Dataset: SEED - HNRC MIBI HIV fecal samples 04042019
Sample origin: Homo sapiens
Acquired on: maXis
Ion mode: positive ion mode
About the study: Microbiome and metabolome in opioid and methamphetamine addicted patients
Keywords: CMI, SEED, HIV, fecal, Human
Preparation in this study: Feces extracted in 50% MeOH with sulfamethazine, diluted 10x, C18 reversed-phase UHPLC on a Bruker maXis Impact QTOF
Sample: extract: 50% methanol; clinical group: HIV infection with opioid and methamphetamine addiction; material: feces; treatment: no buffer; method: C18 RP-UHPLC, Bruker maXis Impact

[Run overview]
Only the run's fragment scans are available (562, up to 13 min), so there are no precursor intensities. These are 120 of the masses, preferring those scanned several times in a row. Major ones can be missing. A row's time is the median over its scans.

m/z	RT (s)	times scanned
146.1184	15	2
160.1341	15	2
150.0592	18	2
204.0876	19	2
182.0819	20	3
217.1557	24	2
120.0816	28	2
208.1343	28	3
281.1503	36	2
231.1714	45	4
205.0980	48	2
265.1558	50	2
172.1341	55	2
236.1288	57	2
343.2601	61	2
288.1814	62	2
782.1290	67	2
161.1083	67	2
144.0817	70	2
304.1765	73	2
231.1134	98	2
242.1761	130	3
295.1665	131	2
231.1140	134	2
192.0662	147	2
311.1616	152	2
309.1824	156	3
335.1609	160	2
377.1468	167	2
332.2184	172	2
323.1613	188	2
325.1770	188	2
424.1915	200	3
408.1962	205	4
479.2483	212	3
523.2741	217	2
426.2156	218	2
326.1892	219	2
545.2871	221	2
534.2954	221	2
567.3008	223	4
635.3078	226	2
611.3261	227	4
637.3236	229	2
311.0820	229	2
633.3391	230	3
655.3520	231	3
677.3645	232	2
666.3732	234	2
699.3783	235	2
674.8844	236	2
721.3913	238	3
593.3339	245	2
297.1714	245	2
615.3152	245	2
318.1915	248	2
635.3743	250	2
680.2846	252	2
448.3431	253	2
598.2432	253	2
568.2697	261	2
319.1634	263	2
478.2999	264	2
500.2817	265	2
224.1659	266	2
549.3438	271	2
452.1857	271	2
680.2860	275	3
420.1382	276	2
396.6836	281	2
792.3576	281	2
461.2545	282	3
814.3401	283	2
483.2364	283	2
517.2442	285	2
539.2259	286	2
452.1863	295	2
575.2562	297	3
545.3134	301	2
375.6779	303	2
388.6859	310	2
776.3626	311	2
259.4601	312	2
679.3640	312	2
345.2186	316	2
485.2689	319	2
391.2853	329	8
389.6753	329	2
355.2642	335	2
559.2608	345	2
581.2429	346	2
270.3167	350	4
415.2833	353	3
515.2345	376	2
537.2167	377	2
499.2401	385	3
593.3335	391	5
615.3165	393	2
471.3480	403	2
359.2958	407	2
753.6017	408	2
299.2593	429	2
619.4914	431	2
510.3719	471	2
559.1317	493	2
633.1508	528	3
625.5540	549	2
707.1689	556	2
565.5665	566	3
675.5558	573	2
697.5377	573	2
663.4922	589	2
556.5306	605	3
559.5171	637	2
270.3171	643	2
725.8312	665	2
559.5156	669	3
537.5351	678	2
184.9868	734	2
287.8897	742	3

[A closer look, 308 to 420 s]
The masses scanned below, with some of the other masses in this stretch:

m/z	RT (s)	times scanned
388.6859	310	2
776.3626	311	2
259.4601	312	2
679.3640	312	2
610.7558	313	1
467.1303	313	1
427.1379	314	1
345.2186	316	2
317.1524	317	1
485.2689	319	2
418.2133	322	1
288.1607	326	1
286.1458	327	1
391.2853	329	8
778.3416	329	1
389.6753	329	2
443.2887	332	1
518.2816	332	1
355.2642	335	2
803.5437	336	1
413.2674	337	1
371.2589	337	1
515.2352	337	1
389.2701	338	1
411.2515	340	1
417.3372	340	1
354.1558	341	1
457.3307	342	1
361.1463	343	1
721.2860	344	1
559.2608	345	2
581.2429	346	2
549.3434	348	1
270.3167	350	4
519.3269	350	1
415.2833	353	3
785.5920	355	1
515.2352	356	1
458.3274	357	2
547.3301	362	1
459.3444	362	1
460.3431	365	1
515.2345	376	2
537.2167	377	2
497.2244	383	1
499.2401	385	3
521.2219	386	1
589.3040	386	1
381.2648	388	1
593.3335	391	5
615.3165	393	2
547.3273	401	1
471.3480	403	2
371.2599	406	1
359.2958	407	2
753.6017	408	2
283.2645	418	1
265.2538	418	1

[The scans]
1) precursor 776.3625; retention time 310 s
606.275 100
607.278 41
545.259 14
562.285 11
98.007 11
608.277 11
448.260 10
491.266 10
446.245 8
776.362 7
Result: Best structure, with high confidence: Cobicistat, CC(C)c1nc(CN(C)C(=O)NC(CCN2CCOCC2)C(=O)NC(CCC(Cc2ccccc2)NC(=O)OCc2cncs2)Cc2ccccc2)cs1 (C40H53N7O5S2, [M+H]+). Confidence 0.93.
Fragment ions:
- m/z 776.362 precursor
- m/z 98.007 C4H4NS+ from *Cc1cncs1
Possible structures for C40H53N7O5S2 [M+H]+ (probability):
- Cobicistat, CC(C)c1nc(CN(C)C(=O)NC(CCN2CCOCC2)C(=O)NC(CCC(Cc2ccccc2)NC(=O)OCc2cncs2)Cc2ccccc2)cs1: 0.93
- not listed: 0.07

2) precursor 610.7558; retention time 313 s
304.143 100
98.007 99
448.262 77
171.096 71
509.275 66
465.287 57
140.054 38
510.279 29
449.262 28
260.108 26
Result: Unassigned.

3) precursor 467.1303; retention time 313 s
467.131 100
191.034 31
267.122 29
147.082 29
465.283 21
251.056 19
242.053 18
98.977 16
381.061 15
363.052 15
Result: No confident match or formula.

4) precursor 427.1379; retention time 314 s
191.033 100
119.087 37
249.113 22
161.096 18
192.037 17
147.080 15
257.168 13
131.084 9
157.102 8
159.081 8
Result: The ion is C24H24FO4S+. Confidence 0.99.
Fragment ions:
- m/z 191.033 C11H8FS+
- m/z 161.096 C11H13O+
- m/z 159.081 C11H11O+
- m/z 157.102 C12H13+

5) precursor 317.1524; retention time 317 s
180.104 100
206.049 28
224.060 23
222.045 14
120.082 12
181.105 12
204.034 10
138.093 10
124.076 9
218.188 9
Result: By mass alone: 138.093 C8H12NO+, 120.082 C8H10N+.

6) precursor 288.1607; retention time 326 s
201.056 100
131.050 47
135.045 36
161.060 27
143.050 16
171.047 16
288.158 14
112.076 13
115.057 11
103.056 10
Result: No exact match. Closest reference: Piperine, O=C(C=CC=Cc1ccc2c(c1)OCO2)N1CCCCC1 ([M+H]+ 286.1438), shifted by +2.0157 (+H2). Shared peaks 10, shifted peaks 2. Likely C17H21NO3, observed as [M+H]+. Likely change: two more hydrogens (a reduced form). The formula is firmer than the structure.
Fragment ions:
- m/z 288.158 precursor
- m/z 201.056 C12H9O3+
- m/z 161.060 C10H9O2+
- m/z 143.050 C10H7O+
- m/z 135.045 C8H7O2+
- m/z 131.050 C9H7O+
- m/z 112.076 C6H10NO+
- m/z 103.056 C8H7+

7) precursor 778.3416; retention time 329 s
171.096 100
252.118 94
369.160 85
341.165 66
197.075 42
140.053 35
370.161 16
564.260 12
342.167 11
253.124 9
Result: C39H52N7O6S2+; most likely C39H51N7O6S2 as [M+H]+. No structure assigned. Confidence 0.83.
Fragment ions:
- m/z 252.118 C12H18N3OS+
- m/z 197.075 C9H13N2OS+
- m/z 171.096 C8H15N2S+
- m/z 140.053 C7H10NS+
Possible structures for C39H51N7O6S2 [M+H]+ (probability):
- COCC(=O)NCCC(NC(=O)N(C)Cc1csc(C(C)C)n1)C(=O)NC(CCC(Cc1ccccc1)NC(=O)OCc1cncs1)Cc1ccccc1 (in silico): 0.08
- CC(C)c1nc(CN(C)C(=O)NC(CCN(C=O)CCO)C(=O)NC(CCC(Cc2ccccc2)NC(=O)OCc2cncs2)Cc2ccccc2)cs1: 0.06
- not listed: 0.86

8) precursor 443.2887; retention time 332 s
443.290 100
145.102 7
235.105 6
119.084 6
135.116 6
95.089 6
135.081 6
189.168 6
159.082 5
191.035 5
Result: Tentative composition C24H40N2NaO4+. Another ion of the same compound would help confirm this. Confidence 0.54.
Fragment ions:
- m/z 443.290 precursor
- m/z 191.035 C10H7O4+
- m/z 159.082 C11H11O+
- m/z 145.102 C11H13+
- m/z 135.081 C9H11O+

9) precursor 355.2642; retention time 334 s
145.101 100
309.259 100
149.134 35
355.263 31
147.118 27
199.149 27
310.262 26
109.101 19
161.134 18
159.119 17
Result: The ion is C24H35O2+. May be an in-source fragment. Confidence 1.00.
Fragment ions:
- m/z 355.263 precursor
- m/z 309.259 C23H33+
- m/z 199.149 C15H19+
- m/z 161.134 C12H17+
- m/z 159.119 C12H15+
- m/z 149.134 C11H17+
- m/z 147.118 C11H15+
- m/z 145.101 C11H13+
- m/z 109.101 C8H13+

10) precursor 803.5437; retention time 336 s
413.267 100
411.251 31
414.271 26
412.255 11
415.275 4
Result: The ion is C48H76NaO8+. Confidence 1.00.
Fragment ions:
- m/z 413.267 C24H38NaO4+
- m/z 411.251 C24H36NaO4+

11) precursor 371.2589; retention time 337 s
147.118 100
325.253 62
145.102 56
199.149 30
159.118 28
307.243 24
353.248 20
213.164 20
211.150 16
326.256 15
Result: The ion is C24H35O3+. Confidence 1.00. Class: Steroids and steroid derivatives.
Fragment ions:
- m/z 353.248 C24H33O2+
- m/z 325.253 C23H33O+
- m/z 307.243 C23H31+
- m/z 213.164 C16H21+
- m/z 211.150 C16H19+
- m/z 199.149 C15H19+
- m/z 159.118 C12H15+
- m/z 147.118 C11H15+
- m/z 145.102 C11H13+

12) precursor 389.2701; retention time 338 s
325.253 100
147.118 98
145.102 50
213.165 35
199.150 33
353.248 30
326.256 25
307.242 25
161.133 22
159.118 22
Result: The ion is C24H37O4+. Confidence 1.00. Class: Steroids and steroid derivatives.
Fragment ions:
- m/z 353.248 C24H33O2+
- m/z 325.253 C23H33O+
- m/z 307.242 C23H31+
- m/z 213.165 C16H21+
- m/z 199.150 C15H19+
- m/z 161.133 C12H17+
- m/z 159.118 C12H15+
- m/z 147.118 C11H15+
- m/z 145.102 C11H13+

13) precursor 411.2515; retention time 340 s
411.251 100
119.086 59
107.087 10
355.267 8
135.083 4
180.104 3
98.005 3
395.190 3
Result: Tentatively 3,12-Diketocholanic acid, CC(CCC(=O)O)C1CCC2C3CCC4CC(=O)CCC4(C)C3CC(=O)C12C (C24H36O4, [M+Na]+). A better scan would help confirm this. Confidence 0.52.
Fragment ions:
- m/z 411.251 precursor
- m/z 119.086 C9H11+
- m/z 107.087 C8H11+
Possible structures for C24H36O4 [M+Na]+ (probability):
- 3,12-Diketocholanic acid, CC(CCC(=O)O)C1CCC2C3CCC4CC(=O)CCC4(C)C3CC(=O)C12C: 0.52
- 3,7-Diketocholanic acid, CC(CCC(=O)O)C1CCC2C3C(=O)CC4CC(=O)CCC4(C)C3CCC12C: 0.09
- 3,6-Diketocholanic acid, CC(CCC(=O)O)C1CCC2C3CC(=O)C4CC(=O)CCC4(C)C3CCC12C: 0.07
- not listed: 0.32

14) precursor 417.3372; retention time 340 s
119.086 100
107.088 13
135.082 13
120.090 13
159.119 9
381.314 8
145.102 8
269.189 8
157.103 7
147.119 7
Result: The ion is C27H45O3+. Confidence 1.00.
Fragment ions:
- m/z 159.119 C12H15+
- m/z 157.103 C12H13+
- m/z 147.119 C11H15+
- m/z 145.102 C11H13+
- m/z 135.082 C9H11O+
- m/z 119.086 C9H11+
Possible structures for C27H44O3 [M+H]+ (probability):
- Secalciferol, C=C1CCC(O)CC1=CC=C1CCCC2(C)C1CCC2C(C)CCC(O)C(C)(C)O: 0.35
- Tigogenin, CC1CCC2(OC1)OC1CC3C4CCC5CC(O)CCC5(C)C4CCC3(C)C1C2C: 0.15
- CC1=C(CCC(C)CO)OC2CC3C4CCC5CC(O)CCC5(C)C4CCC3(C)C12: 0.15
- CC1COC(C2OC3CC4C5CCC6CC(O)CCC6(C)C5CCC4(C)C3C2C)C1: 0.05
- not listed: 0.30

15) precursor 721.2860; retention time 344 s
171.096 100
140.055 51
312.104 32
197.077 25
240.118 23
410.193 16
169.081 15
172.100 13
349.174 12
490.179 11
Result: [M+H]+ of C36H44N6O6S2, probably CC(C)c1nc(CN(C)C(=O)NC(CC(=O)O)C(=O)NC(CCC(Cc2ccccc2)NC(=O)OCc2cncs2)Cc2ccccc2)cs1. Confidence 0.75. Class: Carboxylic acids and derivatives.
Fragment ions:
- m/z 240.118 C11H18N3OS+
- m/z 171.096 C8H15N2S+ from *N(C)Cc1csc(C(C)C)n1
- m/z 169.081 C8H13N2S+ from *N(C)Cc1csc(C(C)C)n1
Possible structures for C36H44N6O6S2 [M+H]+ (probability):
- CC(C)c1nc(CN(C)C(=O)NC(CC(=O)O)C(=O)NC(CCC(Cc2ccccc2)NC(=O)OCc2cncs2)Cc2ccccc2)cs1: 0.75
- not listed: 0.25

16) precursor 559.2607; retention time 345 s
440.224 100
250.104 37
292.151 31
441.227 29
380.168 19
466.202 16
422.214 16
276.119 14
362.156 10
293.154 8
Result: C33H36FN2O5+; most likely C33H35FN2O5 as [M+H]+. No structure assigned. Confidence 1.00.
Fragment ions:
- m/z 292.151 C20H19FN+
- m/z 276.119 C19H15FN+
- m/z 250.104 C17H13FN+

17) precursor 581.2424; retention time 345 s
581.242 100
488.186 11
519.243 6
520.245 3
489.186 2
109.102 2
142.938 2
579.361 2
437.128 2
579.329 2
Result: Appears at about the same time as scan 16, and together they fit one molecule, C33H35FN2O5, as [M+H]+ there and [M+Na]+ here. So this ion is probably C33H35FN2NaO5+.
Fragment ions:
- m/z 581.242 precursor
- m/z 519.243 C32H33FN2NaO2+
- m/z 437.128 C25H19FN2NaO3+
- m/z 109.102 C8H13+

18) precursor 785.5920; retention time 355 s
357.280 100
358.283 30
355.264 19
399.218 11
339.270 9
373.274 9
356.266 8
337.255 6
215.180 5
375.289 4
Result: The ion is C48H81O8+. Confidence 1.00.
Fragment ions:
- m/z 399.218 C24H31O5+
- m/z 373.274 C24H37O3+
- m/z 357.280 C24H37O2+
- m/z 355.264 C24H35O2+
- m/z 339.270 C24H35O+
- m/z 337.255 C24H33O+
- m/z 215.180 C16H23+

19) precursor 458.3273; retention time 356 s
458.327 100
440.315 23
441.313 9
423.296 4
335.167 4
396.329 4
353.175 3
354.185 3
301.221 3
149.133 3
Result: Tentative composition C28H44NO4+.

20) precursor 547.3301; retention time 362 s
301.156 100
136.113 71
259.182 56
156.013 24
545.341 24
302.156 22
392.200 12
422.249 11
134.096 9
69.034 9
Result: C32H43N4O4+; most likely C32H42N4O4 as [M+H]+. No structure assigned. Confidence 0.92.
Fragment ions:
- m/z 422.249 C30H32NO+
- m/z 302.156 C21H20NO+
- m/z 301.156 C17H21N2O3+
- m/z 259.182 C16H23N2O+
- m/z 136.113 C9H14N+
- m/z 69.034 C4H5O+

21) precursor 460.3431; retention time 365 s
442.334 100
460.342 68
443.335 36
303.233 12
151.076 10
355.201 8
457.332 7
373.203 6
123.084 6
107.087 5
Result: Tentative composition C28H46NO4+. A better scan would help confirm this. Confidence 0.74.
Fragment ions:
- m/z 460.342 precursor
- m/z 442.334 C28H44NO3+
- m/z 303.233 C20H31O2+
- m/z 151.076 C9H11O2+
- m/z 107.087 C8H11+

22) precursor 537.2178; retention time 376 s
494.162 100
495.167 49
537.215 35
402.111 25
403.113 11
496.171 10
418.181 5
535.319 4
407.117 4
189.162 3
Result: Tentative composition C31H31FN2NaO4+. Another ion of the same compound would help confirm this. Confidence 0.70.
Fragment ions:
- m/z 537.215 precursor
- m/z 494.162 C28H24FN2NaO4+•
- m/z 402.111 C25H17NNaO3+

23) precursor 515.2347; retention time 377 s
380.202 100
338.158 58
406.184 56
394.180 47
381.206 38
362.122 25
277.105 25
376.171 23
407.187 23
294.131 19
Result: Tentative composition C31H32FN2O4+. Confidence 0.59.
Fragment ions:
- m/z 362.122 C22H17FNO3+
- m/z 338.158 C21H21FNO2+
- m/z 294.131 C19H17FNO+
- m/z 277.105 C19H14FO+

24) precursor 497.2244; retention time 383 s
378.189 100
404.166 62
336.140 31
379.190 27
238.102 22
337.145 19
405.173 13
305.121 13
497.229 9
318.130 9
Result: C31H30FN2O3+; most likely C31H29FN2O3 as [M+H]+. No structure assigned. Confidence 0.89. Class: Pyrroles.
Fragment ions:
- m/z 497.229 precursor
- m/z 238.102 C13H15FO3+•

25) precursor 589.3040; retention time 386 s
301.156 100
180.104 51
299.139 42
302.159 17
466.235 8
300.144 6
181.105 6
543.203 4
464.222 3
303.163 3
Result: C33H41N4O6+; most likely C33H40N4O6 as [M+H]+. No structure assigned. Confidence 0.96. Class: Tetrapyrroles and derivatives.
Fragment ions:
- m/z 466.235 C26H32N3O5+
- m/z 301.156 C17H21N2O3+
- m/z 299.139 C17H19N2O3+
- m/z 180.104 C10H14NO2+

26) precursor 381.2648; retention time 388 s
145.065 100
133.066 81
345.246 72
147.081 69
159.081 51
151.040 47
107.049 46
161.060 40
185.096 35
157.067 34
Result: C22H37O5+; most likely C22H36O5 as [M+H]+. No structure assigned. Confidence 0.98.
Fragment ions:
- m/z 345.246 C22H33O3+
- m/z 185.096 C13H13O+
- m/z 161.060 C10H9O2+
- m/z 159.081 C11H11O+
- m/z 151.040 C8H7O3+
- m/z 147.081 C10H11O+
- m/z 145.065 C10H9O+
- m/z 133.066 C9H9O+
- m/z 107.049 C7H7O+
Possible structures for C22H36O5 [M+H]+ (probability):
- 2-(8,9-dihydroxypentadecyl)-6-hydroxybenzoic acid, CCCCCCC(O)C(O)CCCCCCCc1cccc(O)c1C(=O)O (in silico): 0.08
- 2-(7,8-dihydroxypentadecyl)-6-hydroxybenzoic acid, CCCCCCCC(O)C(O)CCCCCCc1cccc(O)c1C(=O)O: 0.04
- not listed: 0.88

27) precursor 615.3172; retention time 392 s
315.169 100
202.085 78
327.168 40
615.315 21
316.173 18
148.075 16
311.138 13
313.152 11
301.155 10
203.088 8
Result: C33H44N4NaO6+; most likely C33H44N4O6 as [M+Na]+. No structure assigned. Confidence 0.95.
Fragment ions:
- m/z 615.315 precursor
- m/z 202.085 C10H13NNaO2+
Possible structures for C33H44N4O6 [M+Na]+ (probability):
- C=CC1=C(C)C(Cc2[nH]c(CC3=C(CCC(=O)O)C(C)C(=CC4NC(=O)C(C)C4CC)N3)c(CCC(=O)O)c2C)NC1=O: 0.14
- not listed: 0.86

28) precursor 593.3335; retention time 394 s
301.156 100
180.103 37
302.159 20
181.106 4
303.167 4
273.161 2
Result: Elutes with scan 27, and together they fit one molecule, C33H44N4O6, as [M+Na]+ there and [M+H]+ here. That would make the ion C33H45N4O6+.
Fragment ions:
- m/z 303.167 C12H23N4O5+
- m/z 301.156 C17H21N2O3+
- m/z 180.103 C10H14NO2+

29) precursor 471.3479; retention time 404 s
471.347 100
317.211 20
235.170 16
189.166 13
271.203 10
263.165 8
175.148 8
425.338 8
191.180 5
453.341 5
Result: C30H46O4, [M+H]+: enoxolone or an isomer (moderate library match). CC1(C(=O)O)CCC2(C)CCC3(C)C(=CC(=O)C4C5(C)CCC(O)C(C)(C)C5CCC43C)C2C1 The spectrum does not separate it from CC1(C(=O)O)CCC2(C)CCC3(C)C(=C2C1)CC(=O)C1C2(C)CCC(O)C(C)(C)C2CCC13C.
Fragment ions:
- m/z 471.347 precursor
- m/z 317.211 C20H29O3+
- m/z 263.165 C16H23O3+
- m/z 235.170 C15H23O2+
- m/z 189.166 C14H21+
- m/z 175.148 C13H19+

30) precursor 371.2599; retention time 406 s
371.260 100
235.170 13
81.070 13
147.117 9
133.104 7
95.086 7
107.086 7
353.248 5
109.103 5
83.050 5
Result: The ion is C24H35O3+. Confidence 0.93.
Fragment ions:
- m/z 371.260 precursor
- m/z 353.248 C24H33O2+
- m/z 235.170 C15H23O2+
- m/z 107.086 C8H11+
- m/z 95.086 C7H11+
- m/z 83.050 C5H7O+
- m/z 81.070 C6H9+

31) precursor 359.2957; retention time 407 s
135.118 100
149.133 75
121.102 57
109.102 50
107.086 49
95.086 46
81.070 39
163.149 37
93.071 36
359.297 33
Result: The ion is C24H39O2+. Confidence 1.00.
Fragment ions:
- m/z 359.297 precursor
- m/z 163.149 C12H19+
- m/z 149.133 C11H17+
- m/z 135.118 C10H15+
- m/z 121.102 C9H13+
- m/z 109.102 C8H13+
- m/z 107.086 C8H11+
- m/z 95.086 C7H11+
- m/z 93.071 C7H9+
- m/z 81.070 C6H9+

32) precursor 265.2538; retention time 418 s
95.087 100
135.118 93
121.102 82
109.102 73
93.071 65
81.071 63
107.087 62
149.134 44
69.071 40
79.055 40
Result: The ion is C18H33O+. Confidence 1.00.
Fragment ions:
- m/z 149.134 C11H17+
- m/z 135.118 C10H15+
- m/z 121.102 C9H13+
- m/z 109.102 C8H13+
- m/z 107.087 C8H11+
- m/z 93.071 C7H9+
- m/z 81.071 C6H9+
- m/z 79.055 C6H7+
- m/z 69.071 C5H9+

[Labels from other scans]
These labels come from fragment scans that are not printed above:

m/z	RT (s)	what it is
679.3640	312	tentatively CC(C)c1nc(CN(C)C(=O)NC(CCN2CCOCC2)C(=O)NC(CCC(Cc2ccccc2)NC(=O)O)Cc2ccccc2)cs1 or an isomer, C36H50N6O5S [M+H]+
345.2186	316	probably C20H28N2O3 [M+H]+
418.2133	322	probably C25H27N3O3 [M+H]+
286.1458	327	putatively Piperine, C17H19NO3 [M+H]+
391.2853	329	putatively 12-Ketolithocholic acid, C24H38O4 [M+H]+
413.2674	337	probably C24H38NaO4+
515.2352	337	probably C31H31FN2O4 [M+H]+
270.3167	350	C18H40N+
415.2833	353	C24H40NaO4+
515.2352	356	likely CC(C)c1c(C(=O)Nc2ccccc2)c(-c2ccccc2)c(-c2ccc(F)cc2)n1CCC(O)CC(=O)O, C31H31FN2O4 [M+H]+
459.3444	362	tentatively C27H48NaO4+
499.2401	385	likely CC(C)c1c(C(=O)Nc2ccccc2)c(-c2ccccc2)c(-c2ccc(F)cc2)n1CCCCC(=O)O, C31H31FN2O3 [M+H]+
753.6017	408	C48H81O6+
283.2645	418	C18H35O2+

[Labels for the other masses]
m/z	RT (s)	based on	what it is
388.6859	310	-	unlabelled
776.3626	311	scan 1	Cobicistat, C40H53N7O5S2 [M+H]+
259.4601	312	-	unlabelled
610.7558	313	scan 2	unlabelled
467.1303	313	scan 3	unlabelled
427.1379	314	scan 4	C24H24FO4S+
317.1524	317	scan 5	unlabelled
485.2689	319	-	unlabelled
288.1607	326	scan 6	probably C17H21NO3 [M+H]+
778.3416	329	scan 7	probably C39H51N7O6S2 [M+H]+
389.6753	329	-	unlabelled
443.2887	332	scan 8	tentatively C24H40N2NaO4+
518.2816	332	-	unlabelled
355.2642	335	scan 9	C24H35O2+
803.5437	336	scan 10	C48H76NaO8+
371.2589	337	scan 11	C24H35O3+
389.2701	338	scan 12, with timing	probably [M+H]+ of the molecule that gives 411.2515 (tentatively 3,12-Diketocholanic acid)
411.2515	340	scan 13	tentatively 3,12-Diketocholanic acid, C24H36O4 [M+Na]+
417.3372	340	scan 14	C27H45O3+
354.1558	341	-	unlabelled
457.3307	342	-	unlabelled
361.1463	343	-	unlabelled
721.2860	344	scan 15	likely CC(C)c1nc(CN(C)C(=O)NC(CC(=O)O)C(=O)NC(CCC(Cc2ccccc2)NC(=O)OCc2cncs2)Cc2ccccc2)cs1, C36H44N6O6S2 [M+H]+
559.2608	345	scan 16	probably C33H35FN2O5 [M+H]+
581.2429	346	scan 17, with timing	probably [M+Na]+ of the molecule that gives 559.2608 (C33H35FN2O5)
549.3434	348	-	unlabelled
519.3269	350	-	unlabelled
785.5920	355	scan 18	C48H81O8+
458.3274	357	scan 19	tentatively C28H44NO4+
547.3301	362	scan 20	probably C32H42N4O4 [M+H]+
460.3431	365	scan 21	tentatively C28H46NO4+
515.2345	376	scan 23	tentatively C31H32FN2O4+
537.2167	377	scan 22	tentatively C31H31FN2NaO4+
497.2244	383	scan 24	probably C31H29FN2O3 [M+H]+
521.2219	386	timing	probably [M+Na]+ of the molecule that gives 499.2401 (C31H31FN2O3)
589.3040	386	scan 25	probably C33H40N4O6 [M+H]+
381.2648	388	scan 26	probably C22H36O5 [M+H]+
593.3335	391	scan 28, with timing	probably [M+H]+ of the molecule that gives 615.3165 (C33H44N4O6)
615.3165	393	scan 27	probably C33H44N4O6 [M+Na]+
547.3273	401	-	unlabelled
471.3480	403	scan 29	tentatively enoxolone or an isomer, C30H46O4 [M+H]+
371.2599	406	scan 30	C24H35O3+
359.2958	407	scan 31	C24H39O2+
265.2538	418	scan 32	C18H33O+

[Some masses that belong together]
- At 340 s, 2 masses probably come from one molecule, tentatively 3,12-Diketocholanic acid (C24H36O4): 411.2515 [M+Na]+ and 389.2701 [M+H]+.
- At 345 s, 2 masses probably come from one molecule, C33H35FN2O5: 559.2608 [M+H]+ and 581.2429 [M+Na]+.
- At 385 s, 2 masses probably come from one molecule, likely CC(C)c1c(C(=O)Nc2ccccc2)c(-c2ccccc2)c(-c2ccc(F)cc2)n1CCCCC(=O)O (C31H31FN2O3): 499.2401 [M+H]+ and 521.2219 [M+Na]+.
- At 393 s, 2 masses probably come from one molecule, C33H44N4O6: 615.3165 [M+Na]+ and 593.3335 [M+H]+.